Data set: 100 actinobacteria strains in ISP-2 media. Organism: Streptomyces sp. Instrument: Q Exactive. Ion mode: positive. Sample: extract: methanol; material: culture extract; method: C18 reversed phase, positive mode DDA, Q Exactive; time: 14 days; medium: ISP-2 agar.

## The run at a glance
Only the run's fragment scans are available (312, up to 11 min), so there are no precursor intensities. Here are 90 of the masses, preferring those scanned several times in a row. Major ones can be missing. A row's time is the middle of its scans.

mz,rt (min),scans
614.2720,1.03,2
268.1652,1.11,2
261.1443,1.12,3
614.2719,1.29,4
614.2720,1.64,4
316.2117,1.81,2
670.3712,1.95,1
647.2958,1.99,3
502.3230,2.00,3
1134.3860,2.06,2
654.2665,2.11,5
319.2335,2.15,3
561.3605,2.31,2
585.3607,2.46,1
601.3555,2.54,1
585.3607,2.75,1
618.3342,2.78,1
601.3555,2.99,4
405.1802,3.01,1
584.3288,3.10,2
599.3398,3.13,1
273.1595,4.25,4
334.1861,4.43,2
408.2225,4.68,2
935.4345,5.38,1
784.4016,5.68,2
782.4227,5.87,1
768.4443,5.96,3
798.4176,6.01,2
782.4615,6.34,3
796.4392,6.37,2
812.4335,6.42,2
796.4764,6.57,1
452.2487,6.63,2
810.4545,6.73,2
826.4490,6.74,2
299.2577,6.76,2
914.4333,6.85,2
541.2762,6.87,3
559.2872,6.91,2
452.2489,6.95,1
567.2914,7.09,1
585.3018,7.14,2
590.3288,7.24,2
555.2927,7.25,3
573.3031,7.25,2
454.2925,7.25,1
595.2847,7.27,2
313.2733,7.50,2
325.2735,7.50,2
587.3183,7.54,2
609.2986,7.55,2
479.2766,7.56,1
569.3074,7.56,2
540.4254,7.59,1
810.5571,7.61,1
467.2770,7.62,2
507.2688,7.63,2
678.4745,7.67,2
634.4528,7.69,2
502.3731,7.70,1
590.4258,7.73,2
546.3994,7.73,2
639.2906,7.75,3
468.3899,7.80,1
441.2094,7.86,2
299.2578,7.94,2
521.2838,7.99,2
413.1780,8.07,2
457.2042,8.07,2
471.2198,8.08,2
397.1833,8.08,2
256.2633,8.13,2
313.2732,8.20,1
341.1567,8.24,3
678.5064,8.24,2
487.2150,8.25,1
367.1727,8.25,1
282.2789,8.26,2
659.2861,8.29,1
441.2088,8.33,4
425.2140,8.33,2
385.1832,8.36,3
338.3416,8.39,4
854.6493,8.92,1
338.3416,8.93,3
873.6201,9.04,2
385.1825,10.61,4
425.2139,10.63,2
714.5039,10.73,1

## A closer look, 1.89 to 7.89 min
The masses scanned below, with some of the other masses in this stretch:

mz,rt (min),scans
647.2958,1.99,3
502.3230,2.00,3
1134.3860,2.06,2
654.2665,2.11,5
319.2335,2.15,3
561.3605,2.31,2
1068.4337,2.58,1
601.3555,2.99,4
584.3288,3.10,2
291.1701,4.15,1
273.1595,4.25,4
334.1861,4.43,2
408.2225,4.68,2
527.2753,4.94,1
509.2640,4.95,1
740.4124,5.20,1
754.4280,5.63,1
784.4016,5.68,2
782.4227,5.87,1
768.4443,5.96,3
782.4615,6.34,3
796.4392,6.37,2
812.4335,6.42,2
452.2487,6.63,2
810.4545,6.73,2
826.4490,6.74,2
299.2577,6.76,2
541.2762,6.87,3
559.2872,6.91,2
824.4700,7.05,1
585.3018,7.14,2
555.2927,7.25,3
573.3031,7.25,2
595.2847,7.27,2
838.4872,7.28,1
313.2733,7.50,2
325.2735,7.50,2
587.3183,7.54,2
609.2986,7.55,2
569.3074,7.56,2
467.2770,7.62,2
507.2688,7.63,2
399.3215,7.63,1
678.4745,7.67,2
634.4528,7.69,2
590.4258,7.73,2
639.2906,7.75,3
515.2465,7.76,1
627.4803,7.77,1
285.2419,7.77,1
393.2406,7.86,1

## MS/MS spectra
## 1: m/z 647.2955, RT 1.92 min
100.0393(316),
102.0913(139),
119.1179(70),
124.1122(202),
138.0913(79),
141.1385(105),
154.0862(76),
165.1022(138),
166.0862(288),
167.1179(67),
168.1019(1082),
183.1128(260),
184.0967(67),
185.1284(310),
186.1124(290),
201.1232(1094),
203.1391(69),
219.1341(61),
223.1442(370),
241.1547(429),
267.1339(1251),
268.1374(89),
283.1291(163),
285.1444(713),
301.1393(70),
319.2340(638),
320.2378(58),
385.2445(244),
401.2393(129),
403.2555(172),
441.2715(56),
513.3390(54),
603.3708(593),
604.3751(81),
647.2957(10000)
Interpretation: Fragments with one fitting formula: 141.1385 C8H17N2+, 138.0913 C8H12NO+, 124.1122 C8H14N+, 119.1179 C5H15N2O+, 100.0393 C4H6NO2+. No confident formula. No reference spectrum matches.

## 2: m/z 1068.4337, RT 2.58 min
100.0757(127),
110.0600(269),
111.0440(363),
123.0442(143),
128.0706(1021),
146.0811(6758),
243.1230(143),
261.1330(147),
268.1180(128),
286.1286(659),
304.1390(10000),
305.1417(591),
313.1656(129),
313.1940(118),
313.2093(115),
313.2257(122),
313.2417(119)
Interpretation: Best ion formula, uncertain: C43H74NO29+. Confidence 0.51.
Peak formulas, by exact mass: 286.1286 = C13H20NO6+; 304.1390 = C13H22NO7+

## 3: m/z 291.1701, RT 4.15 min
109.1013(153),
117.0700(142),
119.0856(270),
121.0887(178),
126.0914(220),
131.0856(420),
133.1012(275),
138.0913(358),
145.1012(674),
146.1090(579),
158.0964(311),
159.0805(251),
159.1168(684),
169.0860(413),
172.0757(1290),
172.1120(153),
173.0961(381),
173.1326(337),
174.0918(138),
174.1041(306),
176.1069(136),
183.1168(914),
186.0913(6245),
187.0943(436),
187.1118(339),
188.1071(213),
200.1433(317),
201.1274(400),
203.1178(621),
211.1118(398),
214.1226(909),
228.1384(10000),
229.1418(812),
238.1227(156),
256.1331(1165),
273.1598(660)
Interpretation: [M+H]+ of C16H22N2O3; probably Phthoxazolin, CC(=CC=CC=CCc1cnco1)C(O)C(C)(C)C(N)=O or a near isomer. Confidence 0.76.
Peak formulas, by exact mass: 131.0856 = C10H11+; 145.1012 = C11H13+; 159.1168 = C12H15+; 169.0860 = C9H13O3+; 172.0757 = C11H10NO+; 183.1168 = C14H15+; 186.0913 = C12H12NO+; 201.1274 = C14H17O+; 203.1178 = C12H15N2O+; 214.1226 = C14H16NO+; 228.1384 = C15H18NO+; 256.1331 = C16H18NO2+; 273.1598 = C16H21N2O2+
Structure candidates for C16H22N2O3 [M+H]+, most likely first: Phthoxazolin, CC(=CC=CC=CCc1cnco1)C(O)C(C)(C)C(N)=O (27%); CC(C=CC=CC(O)Cc1cnco1)=CC(C)(C)C(N)=O (8%); none of these (65%)

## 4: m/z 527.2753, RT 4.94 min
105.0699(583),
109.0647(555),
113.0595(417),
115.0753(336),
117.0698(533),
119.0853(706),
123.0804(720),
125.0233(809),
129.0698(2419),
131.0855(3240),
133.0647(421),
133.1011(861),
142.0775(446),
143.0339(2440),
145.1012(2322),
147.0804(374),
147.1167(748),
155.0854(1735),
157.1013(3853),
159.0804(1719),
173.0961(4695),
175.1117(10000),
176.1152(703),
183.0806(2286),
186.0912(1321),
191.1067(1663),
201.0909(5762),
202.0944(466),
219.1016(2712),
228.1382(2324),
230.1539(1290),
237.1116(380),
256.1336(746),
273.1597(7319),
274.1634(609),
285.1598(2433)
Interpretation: Best ion formula, uncertain: C29H39N2O7+. Confidence 0.77.
Peak formulas, by exact mass: 105.0699 = C8H9+; 109.0647 = C7H9O+; 113.0595 = C6H9O2+; 117.0698 = C9H9+; 119.0853 = C9H11+; 125.0233 = C6H5O3+; 129.0698 = C10H9+; 131.0855 = C10H11+; 133.0647 = C9H9O+; 133.1011 = C10H13+; 143.0339 = C6H7O4+; 145.1012 = C11H13+; 147.1167 = C11H15+; 155.0854 = C12H11+; 157.1013 = C12H13+; 159.0804 = C11H11O+; 173.0961 = C12H13O+; 175.1117 = C12H15O+; 183.0806 = C13H11O+; 186.0912 = C12H12NO+; 191.1067 = C12H15O2+; 201.0909 = C13H13O2+; 219.1016 = C13H15O3+; 228.1382 = C15H18NO+; 230.1539 = C15H20NO+; 256.1336 = C16H18NO2+; 273.1597 = C16H21N2O2+; 285.1598 = C17H21N2O2+

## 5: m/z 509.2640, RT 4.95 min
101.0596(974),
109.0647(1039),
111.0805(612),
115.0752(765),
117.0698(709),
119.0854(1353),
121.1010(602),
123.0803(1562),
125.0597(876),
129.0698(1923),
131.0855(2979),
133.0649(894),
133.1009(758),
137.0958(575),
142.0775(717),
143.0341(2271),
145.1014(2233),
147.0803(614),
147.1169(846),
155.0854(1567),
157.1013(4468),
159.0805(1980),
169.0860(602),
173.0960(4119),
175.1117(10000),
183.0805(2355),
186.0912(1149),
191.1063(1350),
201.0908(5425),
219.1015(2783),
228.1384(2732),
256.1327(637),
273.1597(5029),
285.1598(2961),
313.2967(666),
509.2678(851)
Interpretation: Best ion formula, uncertain: C29H37N2O6+. Confidence 0.63.
Peak formulas, by exact mass: 101.0596 = C5H9O2+; 109.0647 = C7H9O+; 111.0805 = C7H11O+; 115.0752 = C6H11O2+; 117.0698 = C9H9+; 119.0854 = C9H11+; 121.1010 = C9H13+; 125.0597 = C7H9O2+; 129.0698 = C10H9+; 131.0855 = C10H11+; 133.0649 = C9H9O+; 133.1009 = C10H13+; 137.0958 = C9H13O+; 143.0341 = C6H7O4+; 145.1014 = C11H13+; 147.0803 = C10H11O+; 147.1169 = C11H15+; 155.0854 = C12H11+; 157.1013 = C12H13+; 159.0805 = C11H11O+; 169.0860 = C9H13O3+; 173.0960 = C12H13O+; 175.1117 = C12H15O+; 183.0805 = C13H11O+; 186.0912 = C12H12NO+; 191.1063 = C12H15O2+; 201.0908 = C13H13O2+; 219.1015 = C13H15O3+; 228.1384 = C15H18NO+; 256.1327 = C16H18NO2+; 273.1597 = C16H21N2O2+; 285.1598 = C17H21N2O2+; 509.2678 = C29H37N2O6+ (precursor)

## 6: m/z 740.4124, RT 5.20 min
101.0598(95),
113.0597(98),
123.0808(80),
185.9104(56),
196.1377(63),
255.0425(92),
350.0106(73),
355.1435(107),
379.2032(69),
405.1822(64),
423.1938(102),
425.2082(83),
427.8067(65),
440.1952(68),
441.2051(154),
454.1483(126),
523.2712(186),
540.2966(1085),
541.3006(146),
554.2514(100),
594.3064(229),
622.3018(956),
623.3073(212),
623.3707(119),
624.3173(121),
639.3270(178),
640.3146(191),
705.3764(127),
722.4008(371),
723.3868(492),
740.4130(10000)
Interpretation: Mass differences fit NH3 to 723.3868, H2O to 722.4008, H2O + NH3 to 705.3764. Fragments with one fitting formula: 101.0598 C5H9O2+. Formula candidates: C40H58N3O10+, score 0.34. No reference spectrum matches.

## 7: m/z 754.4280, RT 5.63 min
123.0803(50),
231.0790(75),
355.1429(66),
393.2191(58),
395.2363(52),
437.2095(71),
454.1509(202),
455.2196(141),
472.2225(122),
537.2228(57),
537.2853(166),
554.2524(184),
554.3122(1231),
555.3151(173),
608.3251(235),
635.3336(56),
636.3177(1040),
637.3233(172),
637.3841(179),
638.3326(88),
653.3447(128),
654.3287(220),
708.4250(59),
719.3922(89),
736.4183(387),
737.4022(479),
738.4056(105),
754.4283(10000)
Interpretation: Mass differences fit NH3 to 737.4022, H2O to 736.4183. Formula candidates: C41H60N3O10+, score 0.51; C42H64N3O5S2+, score 0.13. If right, neutral C41H59N3O10, [M+H]+. Under C41H60N3O10+: fragments: 737.4022 C41H57N2O10+, 736.4183 C41H58N3O9+, 719.3922 C41H55N2O9+, 708.4250 C40H58N3O8+, 654.3287 C36H48NO10+, 653.3447 C36H49N2O9+, 638.3326 C36H48NO9+, 637.3841 C37H53N2O7+, 636.3177 C36H46NO9+, 635.3336 C36H47N2O8+, 554.3122 C32H44NO7+, 554.2524 C29H36N3O8+, 537.2853 C32H41O7+, 537.2228 C29H33N2O8+, 455.2196 C25H31N2O6+, 454.1509 C24H24NO8+, 395.2363 C29H31O+, 355.1429 C23H19N2O2+. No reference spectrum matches.

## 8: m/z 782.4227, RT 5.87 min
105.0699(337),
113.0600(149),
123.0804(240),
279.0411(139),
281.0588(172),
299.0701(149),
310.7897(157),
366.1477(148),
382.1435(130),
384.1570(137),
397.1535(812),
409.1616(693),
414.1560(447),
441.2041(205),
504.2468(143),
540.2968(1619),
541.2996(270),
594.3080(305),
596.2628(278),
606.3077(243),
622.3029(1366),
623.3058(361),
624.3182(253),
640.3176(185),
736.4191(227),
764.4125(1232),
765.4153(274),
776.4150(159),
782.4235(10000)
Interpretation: Mass differences fit H2O to 764.4125, CH2O2 to 736.4191. Fragments with one fitting formula: 113.0600 C6H9O2+, 105.0699 C8H9+. No confident formula. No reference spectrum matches.

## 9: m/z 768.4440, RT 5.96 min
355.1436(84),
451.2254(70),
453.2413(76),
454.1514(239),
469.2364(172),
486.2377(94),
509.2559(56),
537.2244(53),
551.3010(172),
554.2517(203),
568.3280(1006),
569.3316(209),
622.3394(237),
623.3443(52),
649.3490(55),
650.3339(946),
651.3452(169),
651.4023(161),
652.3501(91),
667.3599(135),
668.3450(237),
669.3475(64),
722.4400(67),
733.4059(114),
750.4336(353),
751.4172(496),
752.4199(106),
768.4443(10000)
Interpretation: Mass differences fit NH3 to 751.4172, H2O to 750.4336, H2O + NH3 to 733.4059. No confident formula. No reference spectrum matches.

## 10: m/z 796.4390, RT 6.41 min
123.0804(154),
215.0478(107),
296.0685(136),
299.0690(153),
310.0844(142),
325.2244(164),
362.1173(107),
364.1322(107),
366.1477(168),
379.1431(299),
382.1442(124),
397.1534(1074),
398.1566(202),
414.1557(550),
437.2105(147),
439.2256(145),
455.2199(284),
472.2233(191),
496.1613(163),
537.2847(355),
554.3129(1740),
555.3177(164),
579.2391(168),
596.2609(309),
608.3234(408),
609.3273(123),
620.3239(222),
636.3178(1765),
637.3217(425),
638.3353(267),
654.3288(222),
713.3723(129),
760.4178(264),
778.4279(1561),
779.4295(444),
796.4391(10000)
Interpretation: Mass differences fit H2O to 778.4279, 2 H2O to 760.4178. No confident formula. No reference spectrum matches.

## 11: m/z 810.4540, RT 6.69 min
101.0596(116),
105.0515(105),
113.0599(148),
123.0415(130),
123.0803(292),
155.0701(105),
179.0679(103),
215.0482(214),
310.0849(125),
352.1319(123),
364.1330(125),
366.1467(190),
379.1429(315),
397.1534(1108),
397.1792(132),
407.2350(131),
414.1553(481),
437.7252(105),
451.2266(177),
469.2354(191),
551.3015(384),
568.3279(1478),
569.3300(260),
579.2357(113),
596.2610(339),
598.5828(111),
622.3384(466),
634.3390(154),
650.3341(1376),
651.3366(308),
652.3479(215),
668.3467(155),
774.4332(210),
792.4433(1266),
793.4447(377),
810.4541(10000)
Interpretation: Mass differences fit H2O to 792.4433, 2 H2O to 774.4332. Fragments with one fitting formula: 113.0599 C6H9O2+. No confident formula. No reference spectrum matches.

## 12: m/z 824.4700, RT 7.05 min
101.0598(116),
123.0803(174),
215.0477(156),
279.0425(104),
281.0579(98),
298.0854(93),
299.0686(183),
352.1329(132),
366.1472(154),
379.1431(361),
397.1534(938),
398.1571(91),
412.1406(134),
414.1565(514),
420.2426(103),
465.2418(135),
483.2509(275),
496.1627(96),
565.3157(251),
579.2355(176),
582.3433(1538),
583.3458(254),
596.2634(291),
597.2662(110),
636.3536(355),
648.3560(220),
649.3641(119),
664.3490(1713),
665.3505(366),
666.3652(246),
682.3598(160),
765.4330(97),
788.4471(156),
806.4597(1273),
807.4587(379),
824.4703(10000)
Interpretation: Mass differences fit H2O to 806.4597. Fragments with one fitting formula: 101.0598 C5H9O2+. No confident formula. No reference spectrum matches.

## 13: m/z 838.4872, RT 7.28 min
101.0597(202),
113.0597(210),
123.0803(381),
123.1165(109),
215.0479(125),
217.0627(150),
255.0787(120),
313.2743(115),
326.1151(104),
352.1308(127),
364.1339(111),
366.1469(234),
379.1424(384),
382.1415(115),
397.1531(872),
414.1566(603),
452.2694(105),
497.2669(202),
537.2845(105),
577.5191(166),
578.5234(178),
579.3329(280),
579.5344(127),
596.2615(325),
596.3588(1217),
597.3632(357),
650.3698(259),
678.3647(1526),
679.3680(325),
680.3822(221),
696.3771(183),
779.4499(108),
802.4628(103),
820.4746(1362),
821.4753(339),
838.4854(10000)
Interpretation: Mass differences fit H2O to 820.4746. Fragments with one fitting formula: 123.1165 C9H15+, 101.0597 C5H9O2+. No confident formula. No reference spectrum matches.

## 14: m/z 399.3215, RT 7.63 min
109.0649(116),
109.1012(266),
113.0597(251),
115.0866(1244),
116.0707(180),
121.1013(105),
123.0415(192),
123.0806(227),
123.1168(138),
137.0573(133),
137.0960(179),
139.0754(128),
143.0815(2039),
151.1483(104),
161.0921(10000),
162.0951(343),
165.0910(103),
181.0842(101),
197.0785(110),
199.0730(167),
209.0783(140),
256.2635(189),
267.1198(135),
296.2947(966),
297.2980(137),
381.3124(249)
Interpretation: Tentatively 2-(hexadecanoylamino)-5-(methylamino)-5-oxopentanoic acid, CCCCCCCCCCCCCCCC(=O)NC(CCC(=O)NC)C(=O)O or a related isomer (C22H42N2O4, [M+H]+). Confidence 0.50. Class: Carboxylic acids and derivatives.
Peak formulas, by exact mass: 115.0866 = C5H11N2O+; 143.0815 = C6H11N2O2+; 161.0921 = C6H13N2O3+; 296.2947 = C19H38NO+
Structure candidates for C22H42N2O4 [M+H]+, most likely first: 2-(hexadecanoylamino)-5-(methylamino)-5-oxopentanoic acid, CCCCCCCCCCCCCCCC(=O)NC(CCC(=O)NC)C(=O)O (24%); CCCCCCCCCCCCCCCC(=O)NC(CCCNC=O)C(=O)O (in silico) (3%); none of these (73%)

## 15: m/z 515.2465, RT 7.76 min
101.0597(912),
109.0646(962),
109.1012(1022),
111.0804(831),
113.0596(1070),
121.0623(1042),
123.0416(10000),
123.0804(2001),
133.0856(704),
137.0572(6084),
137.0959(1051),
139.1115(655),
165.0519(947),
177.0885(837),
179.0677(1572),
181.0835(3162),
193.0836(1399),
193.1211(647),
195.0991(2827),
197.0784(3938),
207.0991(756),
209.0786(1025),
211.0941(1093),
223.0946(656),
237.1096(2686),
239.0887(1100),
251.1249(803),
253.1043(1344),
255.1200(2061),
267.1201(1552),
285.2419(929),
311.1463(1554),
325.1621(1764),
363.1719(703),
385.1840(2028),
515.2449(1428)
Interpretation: Likely formula C23H40O11 ([M+Na]+, ion C23H40NaO11+). Confidence 0.73.
Peak formulas, by exact mass: 101.0597 = C5H9O2+; 109.0646 = C7H9O+; 109.1012 = C8H13+; 111.0804 = C7H11O+; 113.0596 = C6H9O2+; 121.0623 = C6H10NaO+; 123.0416 = C5H8NaO2+; 133.0856 = C6H13O3+; 137.0572 = C6H10NaO2+; 137.0959 = C9H13O+; 139.1115 = C9H15O+; 165.0519 = C7H10NaO3+; 177.0885 = C9H14NaO2+; 179.0677 = C8H12NaO3+; 181.0835 = C8H14NaO3+; 193.0836 = C9H14NaO3+; 195.0991 = C9H16NaO3+; 197.0784 = C8H14NaO4+; 207.0991 = C10H16NaO3+; 209.0786 = C9H14NaO4+; 211.0941 = C9H16NaO4+; 223.0946 = C10H16NaO4+; 237.1096 = C11H18NaO4+; 239.0887 = C10H16NaO5+; 251.1249 = C12H20NaO4+; 253.1043 = C11H18NaO5+; 255.1200 = C11H20NaO5+; 267.1201 = C12H20NaO5+; 285.2419 = C17H33O3+; 311.1463 = C14H24NaO6+; 325.1621 = C15H26NaO6+; 515.2449 = C23H40NaO11+ (precursor)

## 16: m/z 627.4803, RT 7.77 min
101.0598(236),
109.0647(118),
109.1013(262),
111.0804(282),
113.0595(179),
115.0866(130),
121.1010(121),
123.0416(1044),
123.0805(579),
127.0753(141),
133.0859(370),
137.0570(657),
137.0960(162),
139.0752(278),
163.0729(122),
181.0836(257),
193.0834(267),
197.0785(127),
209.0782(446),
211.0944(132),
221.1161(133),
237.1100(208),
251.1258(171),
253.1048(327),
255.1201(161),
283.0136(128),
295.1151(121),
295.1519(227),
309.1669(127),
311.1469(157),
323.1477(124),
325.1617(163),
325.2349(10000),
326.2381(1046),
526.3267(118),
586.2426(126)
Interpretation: Formula candidates: C34H68NaO8+, score 0.19. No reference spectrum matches.

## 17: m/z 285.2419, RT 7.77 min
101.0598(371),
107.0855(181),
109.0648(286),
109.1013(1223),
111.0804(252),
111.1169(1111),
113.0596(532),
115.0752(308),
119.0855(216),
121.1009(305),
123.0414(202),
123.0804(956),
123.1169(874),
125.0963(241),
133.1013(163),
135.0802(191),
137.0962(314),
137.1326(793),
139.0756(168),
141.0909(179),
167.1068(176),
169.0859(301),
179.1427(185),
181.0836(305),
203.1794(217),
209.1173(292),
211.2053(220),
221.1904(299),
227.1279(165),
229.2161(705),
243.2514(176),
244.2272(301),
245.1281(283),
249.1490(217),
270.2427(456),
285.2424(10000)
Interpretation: Best ion formula, uncertain: C17H33O3+. Confidence 0.88.
Peak formulas, by exact mass: 101.0598 = C5H9O2+; 107.0855 = C8H11+; 109.0648 = C7H9O+; 109.1013 = C8H13+; 111.0804 = C7H11O+; 111.1169 = C8H15+; 113.0596 = C6H9O2+; 115.0752 = C6H11O2+; 119.0855 = C9H11+; 121.1009 = C9H13+; 123.1169 = C9H15+; 125.0963 = C8H13O+; 133.1013 = C10H13+; 135.0802 = C9H11O+; 137.0962 = C9H13O+; 137.1326 = C10H17+; 139.0756 = C8H11O2+; 141.0909 = C8H13O2+; 203.1794 = C15H23+; 211.2053 = C14H27O+; 221.1904 = C15H25O+; 229.2161 = C14H29O2+; 285.2424 = C17H33O3+ (precursor)

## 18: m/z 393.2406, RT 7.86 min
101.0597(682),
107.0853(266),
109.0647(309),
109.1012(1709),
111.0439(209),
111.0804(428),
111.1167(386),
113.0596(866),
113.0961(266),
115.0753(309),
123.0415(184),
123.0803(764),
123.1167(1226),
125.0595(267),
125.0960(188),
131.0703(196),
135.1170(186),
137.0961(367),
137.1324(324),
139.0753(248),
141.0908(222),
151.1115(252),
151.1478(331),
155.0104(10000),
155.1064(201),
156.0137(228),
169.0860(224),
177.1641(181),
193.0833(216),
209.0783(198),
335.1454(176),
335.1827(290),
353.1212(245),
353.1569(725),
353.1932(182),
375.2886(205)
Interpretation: Best ion formula, uncertain: C19H38O6P+. Confidence 0.64.
Peak formulas, by exact mass: 101.0597 = C5H9O2+; 109.1012 = C8H13+; 111.0804 = C7H11O+; 113.0596 = C6H9O2+; 123.1167 = C9H15+; 155.0104 = C3H8O5P+
Structure candidates for C19H37O6P [M+H]+, most likely first: CPA(16:0/0:0), CCCCCCCCCCCCCCCC(=O)OCC1COP(=O)(O)O1 (39%); none of these (61%)

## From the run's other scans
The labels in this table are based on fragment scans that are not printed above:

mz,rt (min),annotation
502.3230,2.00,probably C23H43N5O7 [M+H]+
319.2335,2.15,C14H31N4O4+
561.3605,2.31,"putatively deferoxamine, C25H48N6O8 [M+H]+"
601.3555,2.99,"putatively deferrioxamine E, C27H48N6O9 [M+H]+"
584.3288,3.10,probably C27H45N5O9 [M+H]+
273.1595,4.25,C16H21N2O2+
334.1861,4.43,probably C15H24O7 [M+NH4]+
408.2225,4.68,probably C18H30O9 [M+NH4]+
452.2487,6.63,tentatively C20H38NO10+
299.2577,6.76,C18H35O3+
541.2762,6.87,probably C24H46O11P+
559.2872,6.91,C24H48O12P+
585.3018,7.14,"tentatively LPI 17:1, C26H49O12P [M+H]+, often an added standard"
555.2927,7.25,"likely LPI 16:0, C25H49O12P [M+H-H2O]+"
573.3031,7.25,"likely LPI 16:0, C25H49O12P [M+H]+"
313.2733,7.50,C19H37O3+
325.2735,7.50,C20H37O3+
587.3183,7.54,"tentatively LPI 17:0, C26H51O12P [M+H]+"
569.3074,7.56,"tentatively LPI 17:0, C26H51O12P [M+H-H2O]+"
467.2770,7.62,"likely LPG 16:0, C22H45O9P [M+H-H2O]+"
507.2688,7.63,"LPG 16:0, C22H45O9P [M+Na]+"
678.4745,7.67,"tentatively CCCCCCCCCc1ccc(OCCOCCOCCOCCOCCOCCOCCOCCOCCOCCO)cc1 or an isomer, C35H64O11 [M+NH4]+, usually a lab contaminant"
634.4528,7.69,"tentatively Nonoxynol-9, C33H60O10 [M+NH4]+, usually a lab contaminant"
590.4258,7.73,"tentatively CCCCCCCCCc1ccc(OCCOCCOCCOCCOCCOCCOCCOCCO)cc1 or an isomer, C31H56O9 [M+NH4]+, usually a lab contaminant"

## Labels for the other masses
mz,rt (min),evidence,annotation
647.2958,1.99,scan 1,no label
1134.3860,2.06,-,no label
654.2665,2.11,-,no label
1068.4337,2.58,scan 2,tentatively C43H74NO29+
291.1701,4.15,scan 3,"likely Phthoxazolin or an isomer, C16H22N2O3 [M+H]+"
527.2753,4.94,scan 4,tentatively C29H39N2O7+
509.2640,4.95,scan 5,tentatively C29H37N2O6+
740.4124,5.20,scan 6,no label
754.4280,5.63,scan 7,no label
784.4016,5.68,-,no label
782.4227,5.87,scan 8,no label
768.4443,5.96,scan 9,no label
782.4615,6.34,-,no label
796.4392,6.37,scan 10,no label
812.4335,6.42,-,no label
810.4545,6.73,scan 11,no label
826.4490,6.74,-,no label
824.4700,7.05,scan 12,no label
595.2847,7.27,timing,probably [M+Na]+ of the molecule that gives 573.3031 (likely LPI 16:0)
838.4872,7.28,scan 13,no label
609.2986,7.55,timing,probably [M+Na]+ of the molecule that gives 587.3183 (tentatively LPI 17:0)
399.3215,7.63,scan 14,"tentatively 2-(hexadecanoylamino)-5-(methylamino)-5-oxopentanoic acid or an isomer, C22H42N2O4 [M+H]+"
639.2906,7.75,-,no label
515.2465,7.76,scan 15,probably C23H40O11 [M+Na]+
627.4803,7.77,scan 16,no label
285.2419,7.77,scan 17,tentatively C17H33O3+
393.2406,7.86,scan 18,tentatively C19H38O6P+

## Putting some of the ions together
- At 7.25 min, 2 masses probably come from one molecule, likely LPI 16:0 (C25H49O12P): 573.3031 [M+H]+ and 595.2847 [M+Na]+.
- At 7.54 min, 2 masses probably come from one molecule, tentatively LPI 17:0 (C26H51O12P): 587.3183 [M+H]+ and 609.2986 [M+Na]+.